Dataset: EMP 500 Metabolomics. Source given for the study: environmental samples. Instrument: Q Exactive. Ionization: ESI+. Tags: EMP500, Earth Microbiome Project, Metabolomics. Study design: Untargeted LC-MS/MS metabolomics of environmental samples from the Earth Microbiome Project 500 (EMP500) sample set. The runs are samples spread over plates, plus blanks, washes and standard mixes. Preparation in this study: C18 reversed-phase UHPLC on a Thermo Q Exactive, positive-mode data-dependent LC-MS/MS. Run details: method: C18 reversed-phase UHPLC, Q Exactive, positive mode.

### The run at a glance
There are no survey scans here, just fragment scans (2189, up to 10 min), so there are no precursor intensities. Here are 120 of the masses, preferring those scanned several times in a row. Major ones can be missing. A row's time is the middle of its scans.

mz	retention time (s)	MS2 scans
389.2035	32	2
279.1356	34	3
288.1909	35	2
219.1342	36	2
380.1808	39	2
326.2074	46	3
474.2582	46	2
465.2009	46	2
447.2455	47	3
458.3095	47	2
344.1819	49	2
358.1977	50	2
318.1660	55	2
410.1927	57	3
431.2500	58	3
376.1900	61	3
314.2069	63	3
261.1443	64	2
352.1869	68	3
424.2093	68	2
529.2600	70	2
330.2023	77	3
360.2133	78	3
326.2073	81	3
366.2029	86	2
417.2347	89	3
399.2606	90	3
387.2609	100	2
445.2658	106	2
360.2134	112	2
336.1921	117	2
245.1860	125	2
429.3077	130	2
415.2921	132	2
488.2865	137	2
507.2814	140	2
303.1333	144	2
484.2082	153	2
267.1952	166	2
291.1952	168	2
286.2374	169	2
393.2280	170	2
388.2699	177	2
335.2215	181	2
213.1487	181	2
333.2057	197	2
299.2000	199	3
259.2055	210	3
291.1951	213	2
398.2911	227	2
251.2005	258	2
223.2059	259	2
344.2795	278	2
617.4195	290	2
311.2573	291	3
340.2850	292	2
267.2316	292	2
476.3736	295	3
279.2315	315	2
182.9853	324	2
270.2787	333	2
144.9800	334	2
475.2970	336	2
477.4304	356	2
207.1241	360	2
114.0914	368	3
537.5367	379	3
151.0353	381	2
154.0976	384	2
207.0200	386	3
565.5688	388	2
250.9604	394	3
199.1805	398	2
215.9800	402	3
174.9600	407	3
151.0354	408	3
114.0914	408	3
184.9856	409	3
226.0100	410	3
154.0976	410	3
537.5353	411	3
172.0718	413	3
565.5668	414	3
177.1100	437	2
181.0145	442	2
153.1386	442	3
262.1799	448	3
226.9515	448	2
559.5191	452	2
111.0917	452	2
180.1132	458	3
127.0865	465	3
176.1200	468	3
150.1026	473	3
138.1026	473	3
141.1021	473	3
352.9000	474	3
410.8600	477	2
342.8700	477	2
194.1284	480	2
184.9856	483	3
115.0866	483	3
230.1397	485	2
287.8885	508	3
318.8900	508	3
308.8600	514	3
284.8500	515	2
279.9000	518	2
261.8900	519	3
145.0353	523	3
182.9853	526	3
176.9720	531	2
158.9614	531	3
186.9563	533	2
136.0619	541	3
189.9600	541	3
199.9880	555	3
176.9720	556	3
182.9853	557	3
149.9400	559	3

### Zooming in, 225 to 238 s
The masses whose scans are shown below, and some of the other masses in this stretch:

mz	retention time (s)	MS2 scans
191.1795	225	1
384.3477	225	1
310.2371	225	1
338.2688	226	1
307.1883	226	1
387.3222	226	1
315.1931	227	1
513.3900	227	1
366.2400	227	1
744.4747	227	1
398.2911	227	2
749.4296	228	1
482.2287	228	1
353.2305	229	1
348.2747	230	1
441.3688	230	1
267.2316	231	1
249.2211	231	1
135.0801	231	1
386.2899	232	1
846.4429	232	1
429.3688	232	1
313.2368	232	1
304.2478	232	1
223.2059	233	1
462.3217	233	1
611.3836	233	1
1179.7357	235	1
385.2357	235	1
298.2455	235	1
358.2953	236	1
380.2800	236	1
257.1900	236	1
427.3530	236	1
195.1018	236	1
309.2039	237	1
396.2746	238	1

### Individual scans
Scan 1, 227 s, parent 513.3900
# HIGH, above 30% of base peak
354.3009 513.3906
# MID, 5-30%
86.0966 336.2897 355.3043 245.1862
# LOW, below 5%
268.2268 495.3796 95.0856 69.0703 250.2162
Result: Ion C28H53N2O6+, likely [M+H]+ of C28H52N2O6; structure open. (p = 0.94). Class: Carboxylic acids and derivatives.
Assigned peaks: 513.3906 = C28H53N2O6+ precursor; 354.3009 = C21H40NO3+; 336.2897 = C21H38NO2+; 268.2268 = C16H30NO2+; 245.1862 = C12H25N2O3+; 86.0966 = C5H12N+

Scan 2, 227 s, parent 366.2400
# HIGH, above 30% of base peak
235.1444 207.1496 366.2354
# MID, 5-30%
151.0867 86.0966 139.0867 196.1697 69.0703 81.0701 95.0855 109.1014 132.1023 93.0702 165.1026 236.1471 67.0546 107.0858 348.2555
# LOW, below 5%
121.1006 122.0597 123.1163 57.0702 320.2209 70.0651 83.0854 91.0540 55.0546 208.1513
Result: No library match. No confident formula. Low-mass fragments fit 109.1014 C8H13+, 107.0858 C8H11+, 95.0855 C7H11+, 93.0702 C7H9+, 86.0966 C5H12N+, 81.0701 C6H9+, 69.0703 C5H9+, 67.0546 C5H7+.

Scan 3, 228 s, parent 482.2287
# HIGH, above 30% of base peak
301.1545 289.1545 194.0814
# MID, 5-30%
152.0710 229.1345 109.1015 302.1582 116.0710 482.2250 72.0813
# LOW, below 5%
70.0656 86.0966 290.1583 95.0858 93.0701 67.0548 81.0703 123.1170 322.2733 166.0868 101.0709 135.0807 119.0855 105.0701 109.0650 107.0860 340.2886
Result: Ion C26H32N3O6+, likely [M+H]+ of C26H31N3O6; structure open. (p = 0.87).
Assigned peaks: 482.2250 = C26H32N3O6+ precursor; 301.1545 = C17H21N2O3+; 289.1545 = C16H21N2O3+; 229.1345 = C14H17N2O+; 194.0814 = C10H12NO3+; 152.0710 = C8H10NO2+; 116.0710 = C5H10NO2+; 109.1015 = C8H13+; 95.0858 = C7H11+; 86.0966 = C5H12N+; 72.0813 = C4H10N+; 70.0656 = C4H8N+

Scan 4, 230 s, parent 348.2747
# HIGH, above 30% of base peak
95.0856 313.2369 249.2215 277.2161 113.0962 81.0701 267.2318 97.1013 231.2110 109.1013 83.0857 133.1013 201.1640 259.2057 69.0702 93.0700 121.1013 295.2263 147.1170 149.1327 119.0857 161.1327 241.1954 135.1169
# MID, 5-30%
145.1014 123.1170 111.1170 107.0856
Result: Tentative composition C18H38NO5+. (p = 0.84).
Assigned peaks: 313.2369 = C18H33O4+ (loss of H2O + NH3); 295.2263 = C18H31O3+ (loss of 2 H2O + NH3); 277.2161 = C18H29O2+; 267.2318 = C17H31O2+; 259.2057 = C18H27O+; 249.2215 = C17H29O+; 231.2110 = C17H27+; 201.1640 = C15H21+; 161.1327 = C12H17+; 149.1327 = C11H17+; 147.1170 = C11H15+; 145.1014 = C11H13+; 135.1169 = C10H15+; 133.1013 = C10H13+; 123.1170 = C9H15+; 121.1013 = C9H13+; 119.0857 = C9H11+; 113.0962 = C7H13O+; 111.1170 = C8H15+; 109.1013 = C8H13+; 107.0856 = C8H11+; 97.1013 = C7H13+; 95.0856 = C7H11+; 93.0700 = C7H9+; 83.0857 = C6H11+; 81.0701 = C6H9+; 69.0702 = C5H9+

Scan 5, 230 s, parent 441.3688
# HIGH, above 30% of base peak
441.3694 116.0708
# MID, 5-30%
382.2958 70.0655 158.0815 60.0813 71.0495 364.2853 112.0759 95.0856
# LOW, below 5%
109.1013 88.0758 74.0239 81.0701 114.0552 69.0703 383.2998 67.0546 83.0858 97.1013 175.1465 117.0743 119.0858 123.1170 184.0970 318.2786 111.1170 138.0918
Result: Tentative composition C25H49N2O4+. (p = 0.69).
Assigned peaks: 441.3694 = C25H49N2O4+ precursor; 382.2958 = C22H40NO4+ (loss of C3H9N); 364.2853 = C22H38NO3+; 158.0815 = C7H12NO3+; 116.0708 = C5H10NO2+; 114.0552 = C5H8NO2+; 112.0759 = C6H10NO+; 109.1013 = C8H13+; 95.0856 = C7H11+; 88.0758 = C4H10NO+; 81.0701 = C6H9+; 74.0239 = C2H4NO2+; 71.0495 = C4H7O+; 70.0655 = C4H8N+; 69.0703 = C5H9+; 67.0546 = C5H7+; 60.0813 = C3H10N+

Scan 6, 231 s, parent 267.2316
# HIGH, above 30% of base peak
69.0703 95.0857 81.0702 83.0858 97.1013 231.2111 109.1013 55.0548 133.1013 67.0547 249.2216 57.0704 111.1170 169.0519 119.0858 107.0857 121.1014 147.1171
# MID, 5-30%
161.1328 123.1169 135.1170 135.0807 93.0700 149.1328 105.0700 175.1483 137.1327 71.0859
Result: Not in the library, but it fragments like FA 18:2 offset by -14.0157 = -CH2. (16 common, 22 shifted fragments) Likely C17H30O2, observed as [M+H]+. Probably one CH2 fewer (demethylated form or lower homolog); the site is not known. The scaffold is a hypothesis.
Assigned peaks: 249.2216 = C17H29O+ (loss of H2O); 231.2111 = C17H27+ (loss of 2 H2O); 149.1328 = C11H17+; 137.1327 = C10H17+; 135.1170 = C10H15+; 133.1013 = C10H13+; 123.1169 = C9H15+; 121.1014 = C9H13+; 119.0858 = C9H11+; 111.1170 = C8H15+; 109.1013 = C8H13+; 107.0857 = C8H11+; 105.0700 = C8H9+; 97.1013 = C7H13+; 95.0857 = C7H11+; 93.0700 = C7H9+; 83.0858 = C6H11+; 81.0702 = C6H9+; 71.0859 = C5H11+; 69.0703 = C5H9+; 67.0547 = C5H7+; 57.0704 = C4H9+; 55.0548 = C4H7+

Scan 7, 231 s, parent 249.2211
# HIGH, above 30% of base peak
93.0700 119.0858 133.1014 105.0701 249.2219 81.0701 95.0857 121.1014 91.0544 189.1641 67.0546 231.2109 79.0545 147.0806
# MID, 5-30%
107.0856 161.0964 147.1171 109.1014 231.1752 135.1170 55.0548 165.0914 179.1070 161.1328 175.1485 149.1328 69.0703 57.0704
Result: Elutes with scan 6, and the two masses fit one molecule, C17H30O2, as [M+H]+ there and [M+H-H2O]+ here. So this ion is probably C17H29O+.
Assigned peaks: 249.2219 = C17H29O+ precursor; 231.2109 = C17H27+ (loss of H2O); 189.1641 = C14H21+ (loss of C3H8O); 175.1485 = C13H19+ (loss of C4H10O); 161.1328 = C12H17+ (loss of C5H12O); 149.1328 = C11H17+; 147.1171 = C11H15+; 135.1170 = C10H15+; 133.1014 = C10H13+; 121.1014 = C9H13+; 119.0858 = C9H11+; 109.1014 = C8H13+; 107.0856 = C8H11+; 105.0701 = C8H9+; 95.0857 = C7H11+; 93.0700 = C7H9+; 91.0544 = C7H7+; 81.0701 = C6H9+; 79.0545 = C6H7+; 69.0703 = C5H9+; 67.0546 = C5H7+; 57.0704 = C4H9+; 55.0548 = C4H7+

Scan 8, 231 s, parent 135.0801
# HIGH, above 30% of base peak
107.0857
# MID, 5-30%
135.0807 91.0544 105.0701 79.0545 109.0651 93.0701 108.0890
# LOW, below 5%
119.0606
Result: The ion is C9H11O+. (p = 1.00). Class: Benzene and substituted derivatives.
Assigned peaks: 135.0807 = C9H11O+ precursor; 109.0651 = C7H9O+ (loss of C2H2); 107.0857 = C8H11+ (loss of CO); 105.0701 = C8H9+ (loss of CH2O); 93.0701 = C7H9+ (loss of C2H2O); 91.0544 = C7H7+ (loss of C2H4O); 79.0545 = C6H7+ (loss of C3H4O)

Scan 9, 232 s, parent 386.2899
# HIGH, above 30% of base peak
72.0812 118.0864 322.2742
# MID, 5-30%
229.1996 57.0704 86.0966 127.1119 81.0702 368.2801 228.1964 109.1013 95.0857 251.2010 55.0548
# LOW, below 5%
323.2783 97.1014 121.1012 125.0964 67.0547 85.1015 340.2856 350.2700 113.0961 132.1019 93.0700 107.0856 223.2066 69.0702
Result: Ion C21H40NO5+, likely [M+H]+ of C21H39NO5; structure open. (p = 0.99). Class: Carboxylic acids and derivatives.
Assigned peaks: 368.2801 = C21H38NO4+ (loss of H2O); 322.2742 = C20H36NO2+ (loss of CH2O2 + H2O); 251.2010 = C16H27O2+; 228.1964 = C13H26NO2+; 127.1119 = C8H15O+; 125.0964 = C8H13O+; 121.1012 = C9H13+; 118.0864 = C5H12NO2+; 109.1013 = C8H13+; 97.1014 = C7H13+; 95.0857 = C7H11+; 86.0966 = C5H12N+; 85.1015 = C6H13+; 81.0702 = C6H9+; 72.0812 = C4H10N+; 67.0547 = C5H7+; 57.0704 = C4H9+; 55.0548 = C4H7+

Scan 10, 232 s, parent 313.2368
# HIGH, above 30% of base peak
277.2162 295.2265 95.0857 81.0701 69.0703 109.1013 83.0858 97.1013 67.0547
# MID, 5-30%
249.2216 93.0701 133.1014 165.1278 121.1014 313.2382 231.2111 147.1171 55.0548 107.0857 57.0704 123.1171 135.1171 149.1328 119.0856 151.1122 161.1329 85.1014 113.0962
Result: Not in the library, but it fragments like Nephromopsic acid (CCCCCCCCCCCCCC1OC(=O)C(C)C1C(=O)O) offset by -14.0157 = -CH2. 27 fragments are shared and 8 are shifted. Likely C18H32O4, observed as [M+H]+. Most simply one CH2 fewer (demethylated form or lower homolog), position undetermined. The link is tentative.
Assigned peaks: 313.2382 = C18H33O4+ precursor; 295.2265 = C18H31O3+ (loss of H2O); 277.2162 = C18H29O2+ (loss of 2 H2O); 249.2216 = C17H29O+ (loss of CH2O2 + H2O); 231.2111 = C17H27+; 161.1329 = C12H17+; 147.1171 = C11H15+; 135.1171 = C10H15+; 133.1014 = C10H13+; 123.1171 = C9H15+; 121.1014 = C9H13+; 119.0856 = C9H11+; 109.1013 = C8H13+; 107.0857 = C8H11+; 97.1013 = C7H13+; 95.0857 = C7H11+; 93.0701 = C7H9+; 85.1014 = C6H13+; 83.0858 = C6H11+; 81.0701 = C6H9+; 69.0703 = C5H9+; 67.0547 = C5H7+; 57.0704 = C4H9+; 55.0548 = C4H7+

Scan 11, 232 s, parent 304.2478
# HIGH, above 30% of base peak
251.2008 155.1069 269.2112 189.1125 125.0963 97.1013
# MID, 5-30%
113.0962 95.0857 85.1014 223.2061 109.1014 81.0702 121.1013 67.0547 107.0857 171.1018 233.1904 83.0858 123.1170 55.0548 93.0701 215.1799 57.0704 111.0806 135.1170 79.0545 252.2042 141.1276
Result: Ion C16H34NO4+, likely [M+NH4]+ of C16H30O4; structure open. (p = 1.00).
Assigned peaks: 269.2112 = C16H29O3+ (loss of H2O + NH3); 251.2008 = C16H27O2+ (loss of 2 H2O + NH3); 233.1904 = C16H25O+; 223.2061 = C15H27O+; 215.1799 = C16H23+; 189.1125 = C9H17O4+; 155.1069 = C9H15O2+; 141.1276 = C9H17O+; 135.1170 = C10H15+; 125.0963 = C8H13O+; 123.1170 = C9H15+; 121.1013 = C9H13+; 113.0962 = C7H13O+; 111.0806 = C7H11O+; 109.1014 = C8H13+; 107.0857 = C8H11+; 97.1013 = C7H13+; 95.0857 = C7H11+; 93.0701 = C7H9+; 85.1014 = C6H13+; 83.0858 = C6H11+; 81.0702 = C6H9+; 79.0545 = C6H7+; 67.0547 = C5H7+; 57.0704 = C4H9+; 55.0548 = C4H7+

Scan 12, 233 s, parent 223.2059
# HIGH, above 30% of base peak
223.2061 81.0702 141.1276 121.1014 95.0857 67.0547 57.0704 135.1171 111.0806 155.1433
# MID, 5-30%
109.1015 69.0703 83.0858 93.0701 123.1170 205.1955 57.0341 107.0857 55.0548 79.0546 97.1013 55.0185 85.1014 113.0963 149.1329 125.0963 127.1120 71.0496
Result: The ion is C15H27O+. (p = 1.00).
Assigned peaks: 223.2061 = C15H27O+ precursor; 205.1955 = C15H25+ (loss of H2O); 155.1433 = C10H19O+ (loss of C5H8); 149.1329 = C11H17+ (loss of C4H10O); 141.1276 = C9H17O+ (loss of C6H10); 135.1171 = C10H15+ (loss of C5H12O); 127.1120 = C8H15O+ (loss of C7H12); 125.0963 = C8H13O+ (loss of C7H14); 123.1170 = C9H15+; 121.1014 = C9H13+; 113.0963 = C7H13O+; 111.0806 = C7H11O+; 109.1015 = C8H13+; 107.0857 = C8H11+; 97.1013 = C7H13+; 95.0857 = C7H11+; 93.0701 = C7H9+; 85.1014 = C6H13+; 83.0858 = C6H11+; 81.0702 = C6H9+; 79.0546 = C6H7+; 71.0496 = C4H7O+; 69.0703 = C5H9+; 67.0547 = C5H7+; 57.0704 = C4H9+; 57.0341 = C3H5O+; 55.0548 = C4H7+; 55.0185 = C3H3O+

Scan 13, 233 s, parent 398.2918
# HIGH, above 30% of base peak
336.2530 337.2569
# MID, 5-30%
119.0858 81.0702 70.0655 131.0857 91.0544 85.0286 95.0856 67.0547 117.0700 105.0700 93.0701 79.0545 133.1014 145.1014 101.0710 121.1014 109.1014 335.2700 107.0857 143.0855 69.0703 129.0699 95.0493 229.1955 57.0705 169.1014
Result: Tentative composition C22H40NO5+. (p = 0.86).
Assigned peaks: 336.2530 = C20H34NO3+ (loss of C2H6O2); 169.1014 = C13H13+; 145.1014 = C11H13+; 143.0855 = C11H11+; 133.1014 = C10H13+; 131.0857 = C10H11+; 129.0699 = C10H9+; 121.1014 = C9H13+; 119.0858 = C9H11+; 117.0700 = C9H9+; 109.1014 = C8H13+; 107.0857 = C8H11+; 105.0700 = C8H9+; 95.0856 = C7H11+; 95.0493 = C6H7O+; 93.0701 = C7H9+; 91.0544 = C7H7+; 85.0286 = C4H5O2+; 81.0702 = C6H9+; 79.0545 = C6H7+; 69.0703 = C5H9+; 67.0547 = C5H7+; 57.0705 = C4H9+

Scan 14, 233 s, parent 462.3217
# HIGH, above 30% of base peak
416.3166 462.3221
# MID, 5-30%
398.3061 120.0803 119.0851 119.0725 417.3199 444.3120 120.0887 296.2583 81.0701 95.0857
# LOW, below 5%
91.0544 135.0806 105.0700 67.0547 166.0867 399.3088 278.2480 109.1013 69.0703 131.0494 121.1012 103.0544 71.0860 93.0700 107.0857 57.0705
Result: The ion is C27H44NO5+. (p = 1.00).
Assigned peaks: 462.3221 = C27H44NO5+ precursor; 444.3120 = C27H42NO4+ (loss of H2O); 416.3166 = C26H42NO3+ (loss of CH2O2); 398.3061 = C26H40NO2+ (loss of CH2O2 + H2O); 296.2583 = C18H34NO2+; 135.0806 = C9H11O+; 120.0803 = C8H10N+; 119.0851 = C9H11+; 119.0725 = C8H9N+•; 105.0700 = C8H9+; 95.0857 = C7H11+; 91.0544 = C7H7+; 81.0701 = C6H9+

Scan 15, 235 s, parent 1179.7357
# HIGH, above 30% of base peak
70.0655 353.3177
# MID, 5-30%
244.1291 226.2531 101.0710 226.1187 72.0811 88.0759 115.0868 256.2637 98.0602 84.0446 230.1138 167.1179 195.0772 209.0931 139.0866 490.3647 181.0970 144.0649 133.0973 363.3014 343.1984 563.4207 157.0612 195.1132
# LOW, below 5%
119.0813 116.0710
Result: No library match. No confident formula. Low-mass fragments fit 144.0649 C6H10NO3+, 133.0973 C5H13N2O2+, 115.0868 C5H11N2O+, 101.0710 C4H9N2O+, 88.0759 C4H10NO+, 84.0446 C4H6NO+, 72.0811 C4H10N+, 70.0655 C4H8N+.

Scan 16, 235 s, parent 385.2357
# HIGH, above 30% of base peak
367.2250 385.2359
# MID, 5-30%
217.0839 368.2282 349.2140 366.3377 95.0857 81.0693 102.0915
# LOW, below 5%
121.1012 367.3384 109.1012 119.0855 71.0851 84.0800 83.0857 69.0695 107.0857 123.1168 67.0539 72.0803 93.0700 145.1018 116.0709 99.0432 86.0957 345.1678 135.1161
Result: The ion is C22H34NaO4+. This ion alone may not settle the call. (p = 0.95).
Assigned peaks: 385.2359 = C22H34NaO4+ precursor; 367.2250 = C22H32NaO3+ (loss of H2O); 217.0839 = C11H14NaO3+; 121.1012 = C9H13+; 119.0855 = C9H11+; 109.1012 = C8H13+; 95.0857 = C7H11+; 81.0693 = C6H9+; 71.0851 = C5H11+

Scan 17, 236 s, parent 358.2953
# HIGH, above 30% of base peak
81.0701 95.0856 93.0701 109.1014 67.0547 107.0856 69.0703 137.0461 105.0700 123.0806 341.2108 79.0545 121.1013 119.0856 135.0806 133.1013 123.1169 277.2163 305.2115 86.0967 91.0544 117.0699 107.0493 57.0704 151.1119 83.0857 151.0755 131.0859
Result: The ion is C20H40NO4+. (p = 0.99).
Assigned peaks: 277.2163 = C18H29O2+; 151.1119 = C10H15O+; 151.0755 = C9H11O2+; 135.0806 = C9H11O+; 133.1013 = C10H13+; 131.0859 = C10H11+; 123.1169 = C9H15+; 123.0806 = C8H11O+; 121.1013 = C9H13+; 119.0856 = C9H11+; 117.0699 = C9H9+; 109.1014 = C8H13+; 107.0856 = C8H11+; 107.0493 = C7H7O+; 105.0700 = C8H9+; 95.0856 = C7H11+; 93.0701 = C7H9+; 91.0544 = C7H7+; 86.0967 = C5H12N+; 83.0857 = C6H11+; 81.0701 = C6H9+; 79.0545 = C6H7+; 69.0703 = C5H9+; 67.0547 = C5H7+; 57.0704 = C4H9+

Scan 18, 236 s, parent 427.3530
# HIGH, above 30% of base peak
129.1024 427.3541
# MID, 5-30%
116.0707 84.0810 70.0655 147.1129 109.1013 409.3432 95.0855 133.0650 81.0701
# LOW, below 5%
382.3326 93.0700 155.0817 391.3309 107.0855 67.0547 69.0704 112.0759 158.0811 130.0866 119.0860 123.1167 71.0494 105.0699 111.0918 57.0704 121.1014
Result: A weak lead: FA 18:1;O amide of lysine, C24H46N2O4, [M+H]+. (p = 0.56).
Assigned peaks: 427.3541 = C24H47N2O4+ precursor; 409.3432 = C24H45N2O3+ (loss of H2O); 391.3309 = C24H43N2O2+ (loss of 2 H2O); 382.3326 = C23H44NO3+ (loss of CH3NO); 155.0817 = C7H11N2O2+; 147.1129 = C6H15N2O2+; 133.0650 = C9H9O+; 129.1024 = C6H13N2O+; 116.0707 = C5H10NO2+; 109.1013 = C8H13+; 95.0855 = C7H11+; 93.0700 = C7H9+; 84.0810 = C5H10N+; 81.0701 = C6H9+; 70.0655 = C4H8N+

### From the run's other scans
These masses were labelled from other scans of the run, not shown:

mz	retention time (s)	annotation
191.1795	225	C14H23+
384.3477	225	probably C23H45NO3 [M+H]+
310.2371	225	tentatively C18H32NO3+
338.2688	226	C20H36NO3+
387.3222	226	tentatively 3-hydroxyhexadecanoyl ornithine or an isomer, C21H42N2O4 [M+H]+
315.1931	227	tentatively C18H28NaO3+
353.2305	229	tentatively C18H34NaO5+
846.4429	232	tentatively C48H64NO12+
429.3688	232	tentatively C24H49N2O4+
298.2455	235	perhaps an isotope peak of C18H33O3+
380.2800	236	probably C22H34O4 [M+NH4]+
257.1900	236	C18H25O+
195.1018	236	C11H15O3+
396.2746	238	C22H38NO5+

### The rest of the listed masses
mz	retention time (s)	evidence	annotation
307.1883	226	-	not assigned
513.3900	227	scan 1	probably C28H52N2O6 [M+H]+
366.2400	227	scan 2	not assigned
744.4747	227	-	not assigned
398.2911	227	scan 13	tentatively C22H40NO5+
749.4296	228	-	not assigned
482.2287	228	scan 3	probably C26H31N3O6 [M+H]+
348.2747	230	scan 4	tentatively C18H38NO5+
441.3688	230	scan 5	tentatively C25H49N2O4+
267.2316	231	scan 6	probably C17H30O2 [M+H]+
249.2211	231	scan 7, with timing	probably [M+H-H2O]+ of the molecule that gives 267.2316 (C17H30O2)
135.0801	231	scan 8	C9H11O+
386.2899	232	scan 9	probably C21H39NO5 [M+H]+
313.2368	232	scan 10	probably C18H32O4 [M+H]+
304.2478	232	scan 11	probably C16H30O4 [M+NH4]+
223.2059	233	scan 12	C15H27O+
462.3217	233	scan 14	C27H44NO5+
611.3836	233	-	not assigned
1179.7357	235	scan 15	not assigned
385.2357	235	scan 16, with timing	probably [M+Na]+ of the molecule that gives 380.2800 (C22H34O4)
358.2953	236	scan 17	C20H40NO4+
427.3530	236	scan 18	tentatively FA 18:1;O amide of lysine, C24H46N2O4 [M+H]+
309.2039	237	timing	probably [M+Na]+ of the molecule that gives 304.2478 (C16H30O4)

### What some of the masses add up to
- At 231 s, 2 masses probably come from one molecule, C17H30O2: 267.2316 [M+H]+ and 249.2211 [M+H-H2O]+.
- At 232 s, 2 masses probably come from one molecule, C16H30O4: 304.2478 [M+NH4]+ and 309.2039 [M+Na]+.
- At 236 s, 2 masses probably come from one molecule, C22H34O4: 380.2800 [M+NH4]+ and 385.2357 [M+Na]+.